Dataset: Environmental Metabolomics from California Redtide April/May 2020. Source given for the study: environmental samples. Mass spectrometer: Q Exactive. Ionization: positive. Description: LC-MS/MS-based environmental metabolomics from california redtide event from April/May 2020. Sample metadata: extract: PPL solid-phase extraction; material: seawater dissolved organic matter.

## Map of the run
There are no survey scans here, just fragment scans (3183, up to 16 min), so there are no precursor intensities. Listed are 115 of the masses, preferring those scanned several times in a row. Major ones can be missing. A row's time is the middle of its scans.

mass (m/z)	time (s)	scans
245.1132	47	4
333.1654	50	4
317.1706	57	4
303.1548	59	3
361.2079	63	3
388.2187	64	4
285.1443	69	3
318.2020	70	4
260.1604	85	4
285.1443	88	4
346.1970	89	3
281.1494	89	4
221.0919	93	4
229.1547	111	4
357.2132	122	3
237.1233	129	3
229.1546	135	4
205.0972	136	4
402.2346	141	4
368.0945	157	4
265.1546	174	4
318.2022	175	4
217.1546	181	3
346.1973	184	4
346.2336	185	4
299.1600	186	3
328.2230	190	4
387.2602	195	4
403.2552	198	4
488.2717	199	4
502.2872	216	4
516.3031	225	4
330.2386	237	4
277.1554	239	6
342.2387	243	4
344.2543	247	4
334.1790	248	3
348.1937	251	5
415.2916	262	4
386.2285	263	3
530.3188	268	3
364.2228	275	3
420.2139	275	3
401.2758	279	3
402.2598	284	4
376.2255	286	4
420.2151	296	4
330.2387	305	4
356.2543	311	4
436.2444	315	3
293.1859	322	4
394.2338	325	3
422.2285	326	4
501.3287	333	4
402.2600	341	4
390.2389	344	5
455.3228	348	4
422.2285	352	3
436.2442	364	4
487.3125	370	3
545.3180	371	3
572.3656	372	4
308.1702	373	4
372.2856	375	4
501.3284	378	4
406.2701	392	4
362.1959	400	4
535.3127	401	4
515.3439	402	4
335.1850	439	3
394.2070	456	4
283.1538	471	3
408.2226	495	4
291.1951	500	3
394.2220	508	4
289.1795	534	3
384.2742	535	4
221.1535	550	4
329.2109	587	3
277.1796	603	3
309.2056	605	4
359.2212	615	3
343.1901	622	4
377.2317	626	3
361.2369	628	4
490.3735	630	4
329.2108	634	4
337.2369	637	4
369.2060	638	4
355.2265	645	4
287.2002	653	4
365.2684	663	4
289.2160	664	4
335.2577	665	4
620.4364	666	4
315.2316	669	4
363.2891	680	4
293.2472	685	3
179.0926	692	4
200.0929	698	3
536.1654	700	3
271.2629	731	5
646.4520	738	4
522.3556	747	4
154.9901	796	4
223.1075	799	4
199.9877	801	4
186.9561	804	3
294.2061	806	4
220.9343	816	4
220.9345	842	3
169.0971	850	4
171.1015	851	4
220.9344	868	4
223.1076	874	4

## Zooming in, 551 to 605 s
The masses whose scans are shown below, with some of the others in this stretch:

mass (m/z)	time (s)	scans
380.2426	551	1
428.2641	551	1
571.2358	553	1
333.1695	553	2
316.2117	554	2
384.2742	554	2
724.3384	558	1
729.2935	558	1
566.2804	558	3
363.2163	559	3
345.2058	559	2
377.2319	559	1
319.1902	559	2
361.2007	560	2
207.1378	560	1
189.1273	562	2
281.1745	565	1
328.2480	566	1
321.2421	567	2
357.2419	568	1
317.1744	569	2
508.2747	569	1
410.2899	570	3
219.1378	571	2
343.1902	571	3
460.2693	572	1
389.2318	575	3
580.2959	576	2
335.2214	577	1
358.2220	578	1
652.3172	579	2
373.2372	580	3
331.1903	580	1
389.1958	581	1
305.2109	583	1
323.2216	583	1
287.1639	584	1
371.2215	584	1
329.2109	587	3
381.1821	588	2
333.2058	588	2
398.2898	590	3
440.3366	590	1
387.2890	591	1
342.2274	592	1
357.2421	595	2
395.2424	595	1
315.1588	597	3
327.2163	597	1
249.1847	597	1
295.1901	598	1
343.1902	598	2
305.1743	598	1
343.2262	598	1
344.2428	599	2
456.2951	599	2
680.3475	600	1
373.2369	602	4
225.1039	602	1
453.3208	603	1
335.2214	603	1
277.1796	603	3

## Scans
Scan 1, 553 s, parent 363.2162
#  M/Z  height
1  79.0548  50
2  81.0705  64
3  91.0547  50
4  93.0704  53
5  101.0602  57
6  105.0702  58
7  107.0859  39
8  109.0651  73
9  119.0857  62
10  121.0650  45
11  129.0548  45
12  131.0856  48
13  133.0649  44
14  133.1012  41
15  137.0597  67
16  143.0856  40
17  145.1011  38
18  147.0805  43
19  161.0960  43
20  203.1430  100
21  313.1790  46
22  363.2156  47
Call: Ion C21H31O5+, likely [M+H]+ of C21H30O5; structure open.
Annotated peaks:
m/z 363.2156 C21H31O5+ precursor
m/z 203.1430 C14H19O+ (C7H12O4 lost)
m/z 161.0960 C11H13O+
m/z 147.0805 C10H11O+
m/z 145.1011 C11H13+
m/z 143.0856 C11H11+
m/z 137.0597 C8H9O2+
m/z 133.1012 C10H13+
m/z 133.0649 C9H9O+
m/z 131.0856 C10H11+
m/z 129.0548 C6H9O3+
m/z 121.0650 C8H9O+
m/z 119.0857 C9H11+
m/z 109.0651 C7H9O+
m/z 107.0859 C8H11+
m/z 105.0702 C8H9+
m/z 101.0602 C5H9O2+
m/z 93.0704 C7H9+
m/z 91.0547 C7H7+
m/z 81.0705 C6H9+
m/z 79.0548 C6H7+

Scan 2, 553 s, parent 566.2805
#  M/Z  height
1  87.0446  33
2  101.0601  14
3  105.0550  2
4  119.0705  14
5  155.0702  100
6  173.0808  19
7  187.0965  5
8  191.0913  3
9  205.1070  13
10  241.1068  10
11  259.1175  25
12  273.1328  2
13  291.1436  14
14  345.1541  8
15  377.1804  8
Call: Ion C25H44NO13+, likely [M+NH4]+ of C25H40O13; structure open. Class: Carboxylic acids and derivatives.
Annotated peaks:
m/z 377.1804 C17H29O9+ (C8H15NO4 lost)
m/z 345.1541 C16H25O8+
m/z 291.1436 C13H23O7+
m/z 259.1175 C12H19O6+
m/z 241.1068 C12H17O5+
m/z 205.1070 C9H17O5+
m/z 187.0965 C9H15O4+
m/z 173.0808 C8H13O4+
m/z 155.0702 C8H11O3+
m/z 119.0705 C5H11O3+
m/z 101.0601 C5H9O2+
m/z 87.0446 C4H7O2+
Structure candidates for C25H40O13 [M+NH4]+, most likely first:
COC(=O)CC(C)OC(=O)CC(C)OC(=O)CC(C)OC(=O)CC(C)OC(=O)CC(C)OC(=O)CC(C)O (in silico), p=16%
other, p=84%

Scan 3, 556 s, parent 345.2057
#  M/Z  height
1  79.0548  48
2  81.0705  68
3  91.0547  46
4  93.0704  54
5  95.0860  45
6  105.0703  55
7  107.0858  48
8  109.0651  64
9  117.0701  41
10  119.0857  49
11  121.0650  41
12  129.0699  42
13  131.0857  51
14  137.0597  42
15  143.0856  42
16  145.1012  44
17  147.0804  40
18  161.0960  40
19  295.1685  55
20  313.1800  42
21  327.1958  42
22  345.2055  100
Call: The ion is C21H29O4+.
Annotated peaks:
m/z 345.2055 C21H29O4+ precursor
m/z 327.1958 C21H27O3+ (H2O lost)
m/z 313.1800 C20H25O3+ (CH4O lost)
m/z 161.0960 C11H13O+ (C10H16O3 lost)
m/z 147.0804 C10H11O+ (C11H18O3 lost)
m/z 145.1012 C11H13+
m/z 143.0856 C11H11+
m/z 137.0597 C8H9O2+
m/z 131.0857 C10H11+
m/z 129.0699 C10H9+
m/z 121.0650 C8H9O+
m/z 119.0857 C9H11+
m/z 117.0701 C9H9+
m/z 109.0651 C7H9O+
m/z 107.0858 C8H11+
m/z 105.0703 C8H9+
m/z 95.0860 C7H11+
m/z 93.0704 C7H9+
m/z 91.0547 C7H7+
m/z 81.0705 C6H9+
m/z 79.0548 C6H7+

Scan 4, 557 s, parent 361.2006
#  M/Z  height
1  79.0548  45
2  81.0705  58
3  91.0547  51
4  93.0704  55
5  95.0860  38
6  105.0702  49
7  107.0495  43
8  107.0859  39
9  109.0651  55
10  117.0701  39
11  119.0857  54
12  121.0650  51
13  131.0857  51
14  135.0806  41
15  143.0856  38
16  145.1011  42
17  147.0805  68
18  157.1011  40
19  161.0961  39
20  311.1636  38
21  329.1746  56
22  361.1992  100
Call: The ion is C21H29O5+.
Annotated peaks:
m/z 361.1992 C21H29O5+ precursor
m/z 329.1746 C20H25O4+ (CH4O lost)
m/z 311.1636 C20H23O3+
m/z 161.0961 C11H13O+
m/z 157.1011 C12H13+
m/z 147.0805 C10H11O+
m/z 145.1011 C11H13+
m/z 143.0856 C11H11+
m/z 135.0806 C9H11O+
m/z 131.0857 C10H11+
m/z 121.0650 C8H9O+
m/z 119.0857 C9H11+
m/z 117.0701 C9H9+
m/z 109.0651 C7H9O+
m/z 107.0859 C8H11+
m/z 107.0495 C7H7O+
m/z 105.0702 C8H9+
m/z 95.0860 C7H11+
m/z 93.0704 C7H9+
m/z 91.0547 C7H7+
m/z 81.0705 C6H9+
m/z 79.0548 C6H7+

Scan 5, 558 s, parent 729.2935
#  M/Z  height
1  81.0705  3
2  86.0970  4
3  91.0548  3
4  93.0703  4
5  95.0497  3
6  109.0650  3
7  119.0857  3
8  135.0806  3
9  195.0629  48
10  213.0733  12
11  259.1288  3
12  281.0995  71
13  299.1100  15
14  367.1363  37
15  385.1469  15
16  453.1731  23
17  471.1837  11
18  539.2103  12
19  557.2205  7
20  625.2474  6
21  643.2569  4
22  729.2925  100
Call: Ion C32H50NaO17+, likely [M+Na]+ of C32H50O17; structure open. Class: Carboxylic acids and derivatives.
Annotated peaks:
m/z 729.2925 C32H50NaO17+ precursor
m/z 643.2569 C28H44NaO15+ (C4H6O2 lost)
m/z 625.2474 C28H42NaO14+ (C4H8O3 lost)
m/z 557.2205 C24H38NaO13+ (C8H12O4 lost)
m/z 539.2103 C24H36NaO12+ (C8H14O5 lost)
m/z 471.1837 C20H32NaO11+
m/z 453.1731 C20H30NaO10+
m/z 385.1469 C16H26NaO9+
m/z 367.1363 C16H24NaO8+
m/z 299.1100 C12H20NaO7+
m/z 281.0995 C12H18NaO6+
m/z 213.0733 C8H14NaO5+
m/z 195.0629 C8H12NaO4+
m/z 135.0806 C9H11O+
m/z 119.0857 C9H11+
m/z 109.0650 C7H9O+
m/z 95.0497 C6H7O+
m/z 93.0703 C7H9+
m/z 81.0705 C6H9+
Structure candidates for C32H50O17 [M+Na]+, most likely first:
CC(O)CC(=O)OC(C)CC(=O)OC(C)CC(=O)OC(C)CC(=O)OC(C)CC(=O)OC(C)CC(=O)OC(C)CC(=O)OC(C)CC(=O)O (in silico), p=21%
CCC(O)C(=O)OC(CC)C(=O)OC(CC)C(=O)OC(CC)C(=O)OC(CC)C(=O)OC(CC)C(=O)OC(CC)C(=O)OC(CC)C(=O)O, p=7%
other, p=72%

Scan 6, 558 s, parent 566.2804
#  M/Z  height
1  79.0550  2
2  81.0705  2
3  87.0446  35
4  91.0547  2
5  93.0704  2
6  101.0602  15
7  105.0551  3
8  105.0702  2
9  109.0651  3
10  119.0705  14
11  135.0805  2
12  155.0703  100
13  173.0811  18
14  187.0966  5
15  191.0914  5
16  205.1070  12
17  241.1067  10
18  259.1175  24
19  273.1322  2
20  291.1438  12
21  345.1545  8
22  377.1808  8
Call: Ion C25H44NO13+, likely [M+NH4]+ of C25H40O13; structure open. Class: Carboxylic acids and derivatives.
Annotated peaks:
m/z 377.1808 C17H29O9+ (C8H15NO4 lost)
m/z 345.1545 C16H25O8+
m/z 291.1438 C13H23O7+
m/z 259.1175 C12H19O6+
m/z 241.1067 C12H17O5+
m/z 205.1070 C9H17O5+
m/z 191.0914 C8H15O5+
m/z 187.0966 C9H15O4+
m/z 173.0811 C8H13O4+
m/z 155.0703 C8H11O3+
m/z 119.0705 C5H11O3+
m/z 101.0602 C5H9O2+
m/z 87.0446 C4H7O2+
Structure candidates for C25H40O13 [M+NH4]+, most likely first:
COC(=O)CC(C)OC(=O)CC(C)OC(=O)CC(C)OC(=O)CC(C)OC(=O)CC(C)OC(=O)CC(C)O (in silico), p=16%
other, p=84%

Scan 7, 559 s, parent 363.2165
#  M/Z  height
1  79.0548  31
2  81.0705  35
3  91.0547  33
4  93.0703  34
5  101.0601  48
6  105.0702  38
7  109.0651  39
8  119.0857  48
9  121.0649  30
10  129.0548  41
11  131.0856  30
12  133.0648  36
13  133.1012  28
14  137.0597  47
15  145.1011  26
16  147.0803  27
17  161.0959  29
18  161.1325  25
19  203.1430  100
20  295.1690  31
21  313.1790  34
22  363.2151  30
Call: Ion C21H31O5+, likely [M+H]+ of C21H30O5; structure open.
Annotated peaks:
m/z 363.2151 C21H31O5+ precursor
m/z 295.1690 C20H23O2+
m/z 203.1430 C14H19O+ (C7H12O4 lost)
m/z 161.1325 C12H17+
m/z 161.0959 C11H13O+
m/z 147.0803 C10H11O+
m/z 145.1011 C11H13+
m/z 137.0597 C8H9O2+
m/z 133.1012 C10H13+
m/z 133.0648 C9H9O+
m/z 131.0856 C10H11+
m/z 129.0548 C6H9O3+
m/z 121.0649 C8H9O+
m/z 119.0857 C9H11+
m/z 109.0651 C7H9O+
m/z 105.0702 C8H9+
m/z 101.0601 C5H9O2+
m/z 93.0703 C7H9+
m/z 91.0547 C7H7+
m/z 81.0705 C6H9+
m/z 79.0548 C6H7+

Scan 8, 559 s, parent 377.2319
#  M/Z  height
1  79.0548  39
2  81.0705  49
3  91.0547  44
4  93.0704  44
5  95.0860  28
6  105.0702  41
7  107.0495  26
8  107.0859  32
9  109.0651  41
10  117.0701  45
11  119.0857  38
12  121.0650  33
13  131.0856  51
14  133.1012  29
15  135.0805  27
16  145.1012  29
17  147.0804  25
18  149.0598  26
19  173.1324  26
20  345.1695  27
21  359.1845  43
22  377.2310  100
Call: Ion C22H33O5+, likely [M+H]+ of C22H32O5; structure open.
Annotated peaks:
m/z 377.2310 C22H33O5+ precursor
m/z 173.1324 C13H17+
m/z 149.0598 C9H9O2+
m/z 147.0804 C10H11O+
m/z 145.1012 C11H13+
m/z 135.0805 C9H11O+
m/z 133.1012 C10H13+
m/z 131.0856 C10H11+
m/z 121.0650 C8H9O+
m/z 119.0857 C9H11+
m/z 117.0701 C9H9+
m/z 109.0651 C7H9O+
m/z 107.0859 C8H11+
m/z 107.0495 C7H7O+
m/z 105.0702 C8H9+
m/z 95.0860 C7H11+
m/z 93.0704 C7H9+
m/z 91.0547 C7H7+
m/z 81.0705 C6H9+
m/z 79.0548 C6H7+

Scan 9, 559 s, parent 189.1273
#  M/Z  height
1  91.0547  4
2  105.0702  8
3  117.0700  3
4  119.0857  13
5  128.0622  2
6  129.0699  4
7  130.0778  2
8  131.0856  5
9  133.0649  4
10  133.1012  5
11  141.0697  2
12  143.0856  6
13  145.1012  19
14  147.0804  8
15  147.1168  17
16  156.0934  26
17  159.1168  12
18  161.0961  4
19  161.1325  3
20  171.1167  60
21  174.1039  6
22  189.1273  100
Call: The ion is C13H17O+.
Annotated peaks:
m/z 189.1273 C13H17O+ precursor
m/z 171.1167 C13H15+ (H2O lost)
m/z 161.1325 C12H17+ (CO lost)
m/z 161.0961 C11H13O+ (C2H4 lost)
m/z 159.1168 C12H15+ (CH2O lost)
m/z 156.0934 C12H12+•
m/z 147.1168 C11H15+ (C2H2O lost)
m/z 147.0804 C10H11O+ (C3H6 lost)
m/z 145.1012 C11H13+ (C2H4O lost)
m/z 143.0856 C11H11+ (C2H6O lost)
m/z 133.1012 C10H13+ (C3H4O lost)
m/z 133.0649 C9H9O+ (C4H8 lost)
m/z 131.0856 C10H11+ (C3H6O lost)
m/z 129.0699 C10H9+ (C3H8O lost)
m/z 119.0857 C9H11+ (C4H6O lost)
m/z 117.0700 C9H9+ (C4H8O lost)
m/z 105.0702 C8H9+ (C5H8O lost)
m/z 91.0547 C7H7+ (C6H10O lost)

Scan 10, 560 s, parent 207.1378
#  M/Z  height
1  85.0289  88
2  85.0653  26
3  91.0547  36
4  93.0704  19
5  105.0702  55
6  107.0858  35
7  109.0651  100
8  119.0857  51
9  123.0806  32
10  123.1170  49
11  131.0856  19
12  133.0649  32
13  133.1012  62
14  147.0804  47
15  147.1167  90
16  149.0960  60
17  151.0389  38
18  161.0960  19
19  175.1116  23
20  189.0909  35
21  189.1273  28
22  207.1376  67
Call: The ion is C13H19O2+.
Annotated peaks:
m/z 207.1376 C13H19O2+ precursor
m/z 189.1273 C13H17O+ (H2O lost)
m/z 175.1116 C12H15O+ (CH4O lost)
m/z 161.0960 C11H13O+ (C2H6O lost)
m/z 149.0960 C10H13O+ (C3H6O lost)
m/z 147.1167 C11H15+ (C2H4O2 lost)
m/z 147.0804 C10H11O+ (C3H8O lost)
m/z 133.1012 C10H13+ (C3H6O2 lost)
m/z 133.0649 C9H9O+ (C4H10O lost)
m/z 131.0856 C10H11+ (C3H8O2 lost)
m/z 123.1170 C9H15+ (C4H4O2 lost)
m/z 123.0806 C8H11O+ (C5H8O lost)
m/z 119.0857 C9H11+ (C4H8O2 lost)
m/z 109.0651 C7H9O+ (C6H10O lost)
m/z 107.0858 C8H11+ (C5H8O2 lost)
m/z 105.0702 C8H9+ (C5H10O2 lost)
m/z 93.0704 C7H9+ (C6H10O2 lost)
m/z 91.0547 C7H7+ (C6H12O2 lost)
m/z 85.0653 C5H9O+ (C8H10O lost)
m/z 85.0289 C4H5O2+ (C9H14 lost)

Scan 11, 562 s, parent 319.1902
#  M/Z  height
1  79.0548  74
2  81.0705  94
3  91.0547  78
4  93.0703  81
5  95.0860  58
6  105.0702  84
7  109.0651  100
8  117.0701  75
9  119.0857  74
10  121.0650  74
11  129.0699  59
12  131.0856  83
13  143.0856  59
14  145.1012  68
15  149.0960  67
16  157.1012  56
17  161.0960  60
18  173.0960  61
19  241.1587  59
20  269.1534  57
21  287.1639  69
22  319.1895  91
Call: The ion is C19H27O4+.
Annotated peaks:
m/z 319.1895 C19H27O4+ precursor
m/z 287.1639 C18H23O3+ (CH4O lost)
m/z 269.1534 C18H21O2+
m/z 241.1587 C17H21O+ (C2H6O3 lost)
m/z 173.0960 C12H13O+ (C7H14O3 lost)
m/z 161.0960 C11H13O+ (C8H14O3 lost)
m/z 157.1012 C12H13+ (C7H14O4 lost)
m/z 149.0960 C10H13O+ (C9H14O3 lost)
m/z 145.1012 C11H13+ (C8H14O4 lost)
m/z 143.0856 C11H11+ (C8H16O4 lost)
m/z 131.0856 C10H11+ (C9H16O4 lost)
m/z 129.0699 C10H9+ (C9H18O4 lost)
m/z 121.0650 C8H9O+ (C11H18O3 lost)
m/z 119.0857 C9H11+
m/z 117.0701 C9H9+
m/z 109.0651 C7H9O+
m/z 105.0702 C8H9+
m/z 95.0860 C7H11+
m/z 93.0703 C7H9+
m/z 91.0547 C7H7+
m/z 81.0705 C6H9+
m/z 79.0548 C6H7+

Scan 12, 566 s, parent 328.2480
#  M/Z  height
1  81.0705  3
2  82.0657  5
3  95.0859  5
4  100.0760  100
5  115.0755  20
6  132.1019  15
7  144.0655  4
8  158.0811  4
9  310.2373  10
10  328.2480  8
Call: The ion is C18H34NO4+.
Annotated peaks:
m/z 328.2480 C18H34NO4+ precursor
m/z 310.2373 C18H32NO3+ (H2O lost)
m/z 132.1019 C6H14NO2+ (C12H20O2 lost)
m/z 115.0755 C6H11O2+
m/z 100.0760 C5H10NO+
m/z 95.0859 C7H11+
m/z 82.0657 C5H8N+

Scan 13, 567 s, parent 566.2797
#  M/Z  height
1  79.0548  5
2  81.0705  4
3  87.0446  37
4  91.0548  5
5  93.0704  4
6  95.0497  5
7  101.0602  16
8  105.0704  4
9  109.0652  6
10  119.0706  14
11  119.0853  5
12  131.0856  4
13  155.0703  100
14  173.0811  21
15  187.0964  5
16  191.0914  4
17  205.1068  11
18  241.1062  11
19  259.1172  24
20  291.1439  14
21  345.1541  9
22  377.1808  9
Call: Ion C25H44NO13+, likely [M+NH4]+ of C25H40O13; structure open. Class: Carboxylic acids and derivatives.
Annotated peaks:
m/z 377.1808 C17H29O9+ (C8H15NO4 lost)
m/z 345.1541 C16H25O8+
m/z 291.1439 C13H23O7+
m/z 259.1172 C12H19O6+
m/z 205.1068 C9H17O5+
m/z 191.0914 C8H15O5+
m/z 187.0964 C9H15O4+
m/z 173.0811 C8H13O4+
m/z 155.0703 C8H11O3+
m/z 131.0856 C10H11+
m/z 119.0853 C9H11+
m/z 119.0706 C5H11O3+
m/z 109.0652 C7H9O+
m/z 101.0602 C5H9O2+
m/z 95.0497 C6H7O+
m/z 91.0548 C7H7+
m/z 87.0446 C4H7O2+
m/z 81.0705 C6H9+
m/z 79.0548 C6H7+
Structure candidates for C25H40O13 [M+NH4]+, most likely first:
COC(=O)CC(C)OC(=O)CC(C)OC(=O)CC(C)OC(=O)CC(C)OC(=O)CC(C)OC(=O)CC(C)O (in silico), p=16%
other, p=84%

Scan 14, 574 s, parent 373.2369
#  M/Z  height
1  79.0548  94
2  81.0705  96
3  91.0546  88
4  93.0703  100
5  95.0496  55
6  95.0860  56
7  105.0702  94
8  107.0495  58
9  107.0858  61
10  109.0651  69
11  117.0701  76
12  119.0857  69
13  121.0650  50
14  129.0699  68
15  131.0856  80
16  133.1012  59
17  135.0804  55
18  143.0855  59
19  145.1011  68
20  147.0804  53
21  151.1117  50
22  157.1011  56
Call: Tentatively Prorenoate, CC12CCC(=O)C=C1C1CC1C1C2CCC2(C)C1CCC2(O)CCC(=O)O or a related isomer (C23H32O4, [M+H]+).
Annotated peaks:
m/z 157.1011 C12H13+
m/z 151.1117 C10H15O+
m/z 147.0804 C10H11O+
m/z 145.1011 C11H13+
m/z 143.0855 C11H11+
m/z 135.0804 C9H11O+
m/z 133.1012 C10H13+
m/z 131.0856 C10H11+
m/z 129.0699 C10H9+
m/z 121.0650 C8H9O+
m/z 119.0857 C9H11+
m/z 117.0701 C9H9+
m/z 109.0651 C7H9O+
m/z 107.0858 C8H11+
m/z 107.0495 C7H7O+
m/z 105.0702 C8H9+
m/z 95.0860 C7H11+
m/z 95.0496 C6H7O+
m/z 93.0703 C7H9+
m/z 91.0546 C7H7+
m/z 81.0705 C6H9+
m/z 79.0548 C6H7+
Structure candidates for C23H32O4 [M+H]+, most likely first:
Prorenoate, CC12CCC(=O)C=C1C1CC1C1C2CCC2(C)C1CCC2(O)CCC(=O)O, p=16%
CCC=CCC(O)C=CC=CCC=CC=CC(C=O)CC=CCCOC=O, p=6%
other, p=78%

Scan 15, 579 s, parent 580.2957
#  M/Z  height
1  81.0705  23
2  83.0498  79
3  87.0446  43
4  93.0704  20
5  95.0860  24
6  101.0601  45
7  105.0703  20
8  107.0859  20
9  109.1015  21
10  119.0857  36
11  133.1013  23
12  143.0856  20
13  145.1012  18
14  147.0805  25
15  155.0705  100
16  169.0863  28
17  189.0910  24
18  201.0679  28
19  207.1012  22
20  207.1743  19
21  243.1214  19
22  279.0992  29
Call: Ion formula probably C26H46NO13+.
Annotated peaks:
m/z 207.1743 C14H23O+
m/z 207.1012 C12H15O3+
m/z 189.0910 C12H13O2+
m/z 169.0863 C9H13O3+
m/z 155.0705 C8H11O3+
m/z 147.0805 C10H11O+
m/z 145.1012 C11H13+
m/z 143.0856 C11H11+
m/z 133.1013 C10H13+
m/z 119.0857 C9H11+
m/z 109.1015 C8H13+
m/z 107.0859 C8H11+
m/z 105.0703 C8H9+
m/z 101.0601 C5H9O2+
m/z 95.0860 C7H11+
m/z 93.0704 C7H9+
m/z 87.0446 C4H7O2+
m/z 83.0498 C5H7O+
m/z 81.0705 C6H9+

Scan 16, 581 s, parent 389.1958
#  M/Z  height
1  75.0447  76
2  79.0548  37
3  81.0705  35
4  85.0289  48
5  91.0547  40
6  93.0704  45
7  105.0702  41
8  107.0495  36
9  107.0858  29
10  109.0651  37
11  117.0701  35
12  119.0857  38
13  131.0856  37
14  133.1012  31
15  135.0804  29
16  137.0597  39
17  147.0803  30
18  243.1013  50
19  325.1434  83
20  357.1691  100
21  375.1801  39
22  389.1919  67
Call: Losses from the precursor: CH4O to 357.1691. Small ions: 147.0803 C10H11O+, 135.0804 C9H11O+, 133.1012 C10H13+, 131.0856 C10H11+, 119.0857 C9H11+, 117.0701 C9H9+, 109.0651 C7H9O+, 107.0858 C8H11+, 107.0495 C7H7O+, 105.0702 C8H9+, 93.0704 C7H9+, 91.0547 C7H7+, 85.0289 C4H5O2+, 79.0548 C6H7+. Often a marker: 91.0547 (benzyl or tropylium); isomers are possible.

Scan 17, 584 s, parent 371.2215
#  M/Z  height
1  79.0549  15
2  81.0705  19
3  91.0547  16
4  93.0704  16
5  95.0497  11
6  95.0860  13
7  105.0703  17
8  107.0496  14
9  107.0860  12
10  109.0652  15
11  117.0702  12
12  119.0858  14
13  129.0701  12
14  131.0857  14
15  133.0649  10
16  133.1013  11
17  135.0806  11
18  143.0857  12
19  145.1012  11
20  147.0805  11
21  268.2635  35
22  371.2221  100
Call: Ion C23H31O4+, likely [M+H]+ of C23H30O4; structure open.
Annotated peaks:
m/z 371.2221 C23H31O4+ precursor
m/z 147.0805 C10H11O+
m/z 145.1012 C11H13+
m/z 143.0857 C11H11+
m/z 135.0806 C9H11O+
m/z 133.1013 C10H13+
m/z 133.0649 C9H9O+
m/z 131.0857 C10H11+
m/z 129.0701 C10H9+
m/z 119.0858 C9H11+
m/z 117.0702 C9H9+
m/z 109.0652 C7H9O+
m/z 107.0860 C8H11+
m/z 107.0496 C7H7O+
m/z 105.0703 C8H9+
m/z 95.0860 C7H11+
m/z 95.0497 C6H7O+
m/z 93.0704 C7H9+
m/z 91.0547 C7H7+
m/z 81.0705 C6H9+
m/z 79.0549 C6H7+

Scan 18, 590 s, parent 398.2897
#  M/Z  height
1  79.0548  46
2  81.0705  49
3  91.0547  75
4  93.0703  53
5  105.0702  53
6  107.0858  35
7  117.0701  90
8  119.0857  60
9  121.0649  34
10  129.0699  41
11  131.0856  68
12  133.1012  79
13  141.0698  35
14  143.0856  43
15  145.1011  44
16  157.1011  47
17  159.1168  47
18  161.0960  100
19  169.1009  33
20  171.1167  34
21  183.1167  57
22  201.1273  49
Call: Ion C22H40NO5+, likely [M+NH4]+ of C22H36O5; structure open.
Annotated peaks:
m/z 201.1273 C14H17O+
m/z 183.1167 C14H15+
m/z 171.1167 C13H15+
m/z 169.1009 C13H13+
m/z 161.0960 C11H13O+
m/z 159.1168 C12H15+
m/z 157.1011 C12H13+
m/z 145.1011 C11H13+
m/z 143.0856 C11H11+
m/z 141.0698 C11H9+
m/z 133.1012 C10H13+
m/z 131.0856 C10H11+
m/z 129.0699 C10H9+
m/z 121.0649 C8H9O+
m/z 119.0857 C9H11+
m/z 117.0701 C9H9+
m/z 107.0858 C8H11+
m/z 105.0702 C8H9+
m/z 93.0703 C7H9+
m/z 91.0547 C7H7+
m/z 81.0705 C6H9+
m/z 79.0548 C6H7+

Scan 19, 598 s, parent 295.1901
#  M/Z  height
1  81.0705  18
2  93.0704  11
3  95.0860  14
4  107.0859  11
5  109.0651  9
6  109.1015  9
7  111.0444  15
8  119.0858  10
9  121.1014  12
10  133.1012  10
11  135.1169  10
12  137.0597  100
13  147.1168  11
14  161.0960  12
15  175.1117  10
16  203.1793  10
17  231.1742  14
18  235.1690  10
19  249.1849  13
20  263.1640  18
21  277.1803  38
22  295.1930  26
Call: The ion is C17H27O4+.
Annotated peaks:
m/z 295.1930 C17H27O4+ precursor
m/z 277.1803 C17H25O3+ (H2O lost)
m/z 263.1640 C16H23O3+ (CH4O lost)
m/z 249.1849 C16H25O2+ (CH2O2 lost)
m/z 235.1690 C15H23O2+ (C2H4O2 lost)
m/z 231.1742 C16H23O+ (CH2O2 + H2O lost)
m/z 203.1793 C15H23+ (C2H4O4 lost)
m/z 175.1117 C12H15O+ (C5H12O3 lost)
m/z 161.0960 C11H13O+ (C6H14O3 lost)
m/z 147.1168 C11H15+ (C6H12O4 lost)
m/z 137.0597 C8H9O2+ (C9H18O2 lost)
m/z 135.1169 C10H15+ (C7H12O4 lost)
m/z 133.1012 C10H13+ (C7H14O4 lost)
m/z 121.1014 C9H13+ (C8H14O4 lost)
m/z 119.0858 C9H11+ (C8H16O4 lost)
m/z 111.0444 C6H7O2+ (C11H20O2 lost)
m/z 109.1015 C8H13+ (C9H14O4 lost)
m/z 109.0651 C7H9O+ (C10H18O3 lost)
m/z 107.0859 C8H11+ (C9H16O4 lost)
m/z 95.0860 C7H11+
m/z 93.0704 C7H9+
m/z 81.0705 C6H9+

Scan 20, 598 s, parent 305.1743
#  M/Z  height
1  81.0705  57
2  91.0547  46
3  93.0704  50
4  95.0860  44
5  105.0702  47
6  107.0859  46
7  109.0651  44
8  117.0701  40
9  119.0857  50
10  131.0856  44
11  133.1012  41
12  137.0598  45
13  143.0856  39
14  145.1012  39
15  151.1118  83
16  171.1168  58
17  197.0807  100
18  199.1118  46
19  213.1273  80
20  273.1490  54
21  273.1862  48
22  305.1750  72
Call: The ion is C18H25O4+.
Annotated peaks:
m/z 305.1750 C18H25O4+ precursor
m/z 273.1490 C17H21O3+ (CH4O lost)
m/z 213.1273 C15H17O+ (C3H8O3 lost)
m/z 199.1118 C14H15O+ (C4H10O3 lost)
m/z 197.0807 C10H13O4+ (C8H12 lost)
m/z 171.1168 C13H15+ (C5H10O4 lost)
m/z 151.1118 C10H15O+ (C8H10O3 lost)
m/z 145.1012 C11H13+ (C7H12O4 lost)
m/z 143.0856 C11H11+ (C7H14O4 lost)
m/z 137.0598 C8H9O2+ (C10H16O2 lost)
m/z 133.1012 C10H13+ (C8H12O4 lost)
m/z 131.0856 C10H11+ (C8H14O4 lost)
m/z 119.0857 C9H11+ (C9H14O4 lost)
m/z 117.0701 C9H9+ (C9H16O4 lost)
m/z 109.0651 C7H9O+ (C11H16O3 lost)
m/z 107.0859 C8H11+ (C10H14O4 lost)
m/z 105.0702 C8H9+
m/z 95.0860 C7H11+
m/z 93.0704 C7H9+
m/z 91.0547 C7H7+
m/z 81.0705 C6H9+

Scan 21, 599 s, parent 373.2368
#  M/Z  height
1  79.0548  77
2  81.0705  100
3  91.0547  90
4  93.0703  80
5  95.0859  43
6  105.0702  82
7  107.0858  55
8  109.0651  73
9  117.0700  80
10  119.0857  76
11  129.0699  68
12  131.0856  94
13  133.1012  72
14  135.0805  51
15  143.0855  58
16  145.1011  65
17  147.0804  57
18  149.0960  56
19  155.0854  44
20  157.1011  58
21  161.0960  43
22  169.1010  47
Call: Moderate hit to Prorenoate, OC(=O)CCC1(O)CCC2C3C4CC4C4=CC(=O)CCC4(C)C3CCC21C; C23H32O4 as [M+H]+. The formula is firmer than the structure. (Lipids and lipid-like molecules > Steroids and steroid derivatives).
Annotated peaks:
m/z 169.1010 C13H13+
m/z 161.0960 C11H13O+
m/z 157.1011 C12H13+
m/z 155.0854 C12H11+
m/z 149.0960 C10H13O+
m/z 145.1011 C11H13+
m/z 143.0855 C11H11+
m/z 135.0805 C9H11O+
m/z 133.1012 C10H13+
m/z 131.0856 C10H11+
m/z 129.0699 C10H9+
m/z 119.0857 C9H11+
m/z 117.0700 C9H9+
m/z 109.0651 C7H9O+
m/z 107.0858 C8H11+
m/z 105.0702 C8H9+
m/z 95.0859 C7H11+
m/z 93.0703 C7H9+
m/z 91.0547 C7H7+
m/z 81.0705 C6H9+
m/z 79.0548 C6H7+

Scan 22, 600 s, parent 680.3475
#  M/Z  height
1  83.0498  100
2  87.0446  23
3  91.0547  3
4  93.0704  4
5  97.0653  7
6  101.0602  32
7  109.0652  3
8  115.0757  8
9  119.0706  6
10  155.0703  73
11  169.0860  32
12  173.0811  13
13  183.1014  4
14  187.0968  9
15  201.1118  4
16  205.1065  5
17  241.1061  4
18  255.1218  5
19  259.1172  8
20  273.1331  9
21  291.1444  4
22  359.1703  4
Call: Ion C31H54NO15+, likely [M+NH4]+ of C31H50O15; structure open.
Annotated peaks:
m/z 359.1703 C17H27O8+
m/z 273.1331 C13H21O6+
m/z 259.1172 C12H19O6+
m/z 205.1065 C9H17O5+
m/z 201.1118 C10H17O4+
m/z 187.0968 C9H15O4+
m/z 183.1014 C10H15O3+
m/z 173.0811 C8H13O4+
m/z 169.0860 C9H13O3+
m/z 155.0703 C8H11O3+
m/z 119.0706 C5H11O3+
m/z 115.0757 C6H11O2+
m/z 101.0602 C5H9O2+
m/z 97.0653 C6H9O+
m/z 87.0446 C4H7O2+
m/z 83.0498 C5H7O+

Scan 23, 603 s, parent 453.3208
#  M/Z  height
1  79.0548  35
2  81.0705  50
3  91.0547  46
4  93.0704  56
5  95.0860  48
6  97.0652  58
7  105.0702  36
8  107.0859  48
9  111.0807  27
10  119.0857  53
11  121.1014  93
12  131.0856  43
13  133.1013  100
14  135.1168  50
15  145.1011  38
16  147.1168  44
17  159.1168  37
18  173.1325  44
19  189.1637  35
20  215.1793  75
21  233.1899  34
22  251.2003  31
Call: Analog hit: Gymnemagenin | CC1(C)CC2C3=CCC4C5(C)CCC(O)C(C)(CO)C5CCC4(C)C3(C)CC(O)C2(CO)C(O)C1O | [M+H]+ | delta -54.0470 | -C4H6. 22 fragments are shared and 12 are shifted. Formula C26H44O6, [M+H]+. The formula is firmer than the structure.
Annotated peaks:
m/z 189.1637 C14H21+
m/z 173.1325 C13H17+
m/z 159.1168 C12H15+
m/z 147.1168 C11H15+
m/z 145.1011 C11H13+
m/z 135.1168 C10H15+
m/z 133.1013 C10H13+
m/z 131.0856 C10H11+
m/z 121.1014 C9H13+
m/z 119.0857 C9H11+
m/z 111.0807 C7H11O+
m/z 107.0859 C8H11+
m/z 105.0702 C8H9+
m/z 95.0860 C7H11+
m/z 93.0704 C7H9+
m/z 91.0547 C7H7+
m/z 81.0705 C6H9+
m/z 79.0548 C6H7+

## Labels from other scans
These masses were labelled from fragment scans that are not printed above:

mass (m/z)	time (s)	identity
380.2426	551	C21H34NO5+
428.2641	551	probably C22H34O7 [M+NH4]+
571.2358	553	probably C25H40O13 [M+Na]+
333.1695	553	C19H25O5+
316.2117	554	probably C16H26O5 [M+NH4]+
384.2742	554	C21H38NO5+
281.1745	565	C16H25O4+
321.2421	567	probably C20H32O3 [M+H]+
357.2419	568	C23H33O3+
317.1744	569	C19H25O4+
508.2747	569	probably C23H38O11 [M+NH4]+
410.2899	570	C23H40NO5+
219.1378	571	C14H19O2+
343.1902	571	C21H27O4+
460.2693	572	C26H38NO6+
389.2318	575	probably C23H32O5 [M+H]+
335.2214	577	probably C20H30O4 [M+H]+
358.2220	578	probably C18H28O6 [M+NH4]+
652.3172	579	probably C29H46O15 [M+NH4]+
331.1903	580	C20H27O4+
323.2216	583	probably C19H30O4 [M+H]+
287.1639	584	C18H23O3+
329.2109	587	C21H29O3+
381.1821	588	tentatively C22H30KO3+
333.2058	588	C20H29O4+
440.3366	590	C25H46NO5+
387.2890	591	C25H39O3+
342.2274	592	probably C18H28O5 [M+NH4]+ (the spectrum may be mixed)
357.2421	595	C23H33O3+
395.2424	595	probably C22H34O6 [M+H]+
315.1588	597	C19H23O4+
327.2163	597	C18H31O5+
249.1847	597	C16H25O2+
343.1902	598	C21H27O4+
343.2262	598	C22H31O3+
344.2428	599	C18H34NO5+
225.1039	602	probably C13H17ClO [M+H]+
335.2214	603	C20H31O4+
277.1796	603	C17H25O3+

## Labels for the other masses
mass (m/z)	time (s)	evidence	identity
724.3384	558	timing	probably [M+NH4]+ of the molecule that gives 729.2935 (C32H50O17)
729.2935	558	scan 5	probably C32H50O17 [M+Na]+
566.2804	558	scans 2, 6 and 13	probably C25H40O13 [M+NH4]+
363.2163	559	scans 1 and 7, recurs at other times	probably C21H30O5 [M+H]+ (perhaps background, or a peak's tail)
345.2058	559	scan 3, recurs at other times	C21H29O4+ (perhaps background, or a peak's tail)
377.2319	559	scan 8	probably C22H32O5 [M+H]+
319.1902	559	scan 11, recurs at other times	C19H27O4+ (perhaps background, or a peak's tail)
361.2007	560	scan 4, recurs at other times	C21H29O5+ (perhaps background, or a peak's tail)
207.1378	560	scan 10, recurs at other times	C13H19O2+ (perhaps background, or a peak's tail)
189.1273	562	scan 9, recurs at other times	C13H17O+ (perhaps background, or a peak's tail)
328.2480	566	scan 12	C18H34NO4+
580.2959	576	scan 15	tentatively C26H46NO13+
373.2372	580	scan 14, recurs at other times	tentatively Prorenoate or an isomer, C23H32O4 [M+H]+ (perhaps background, or a peak's tail)
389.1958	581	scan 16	no label
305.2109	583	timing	probably [M+H-H2O]+ of the molecule that gives 323.2216 (C19H30O4)
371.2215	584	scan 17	probably C23H30O4 [M+H]+
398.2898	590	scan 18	probably C22H36O5 [M+NH4]+
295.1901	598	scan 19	C17H27O4+
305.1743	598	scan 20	C18H25O4+
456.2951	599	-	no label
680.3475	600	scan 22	probably C31H50O15 [M+NH4]+
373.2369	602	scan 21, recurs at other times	tentatively Prorenoate or an isomer, C23H32O4 [M+H]+ (perhaps background, or a peak's tail)
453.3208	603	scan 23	probably C26H44O6 [M+H]+

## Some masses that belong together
- At 558 s, 2 masses probably come from one molecule, C32H50O17: 729.2935 [M+Na]+ and 724.3384 [M+NH4]+.
- At 583 s, 2 masses probably come from one molecule, C19H30O4: 323.2216 [M+H]+ and 305.2109 [M+H-H2O]+.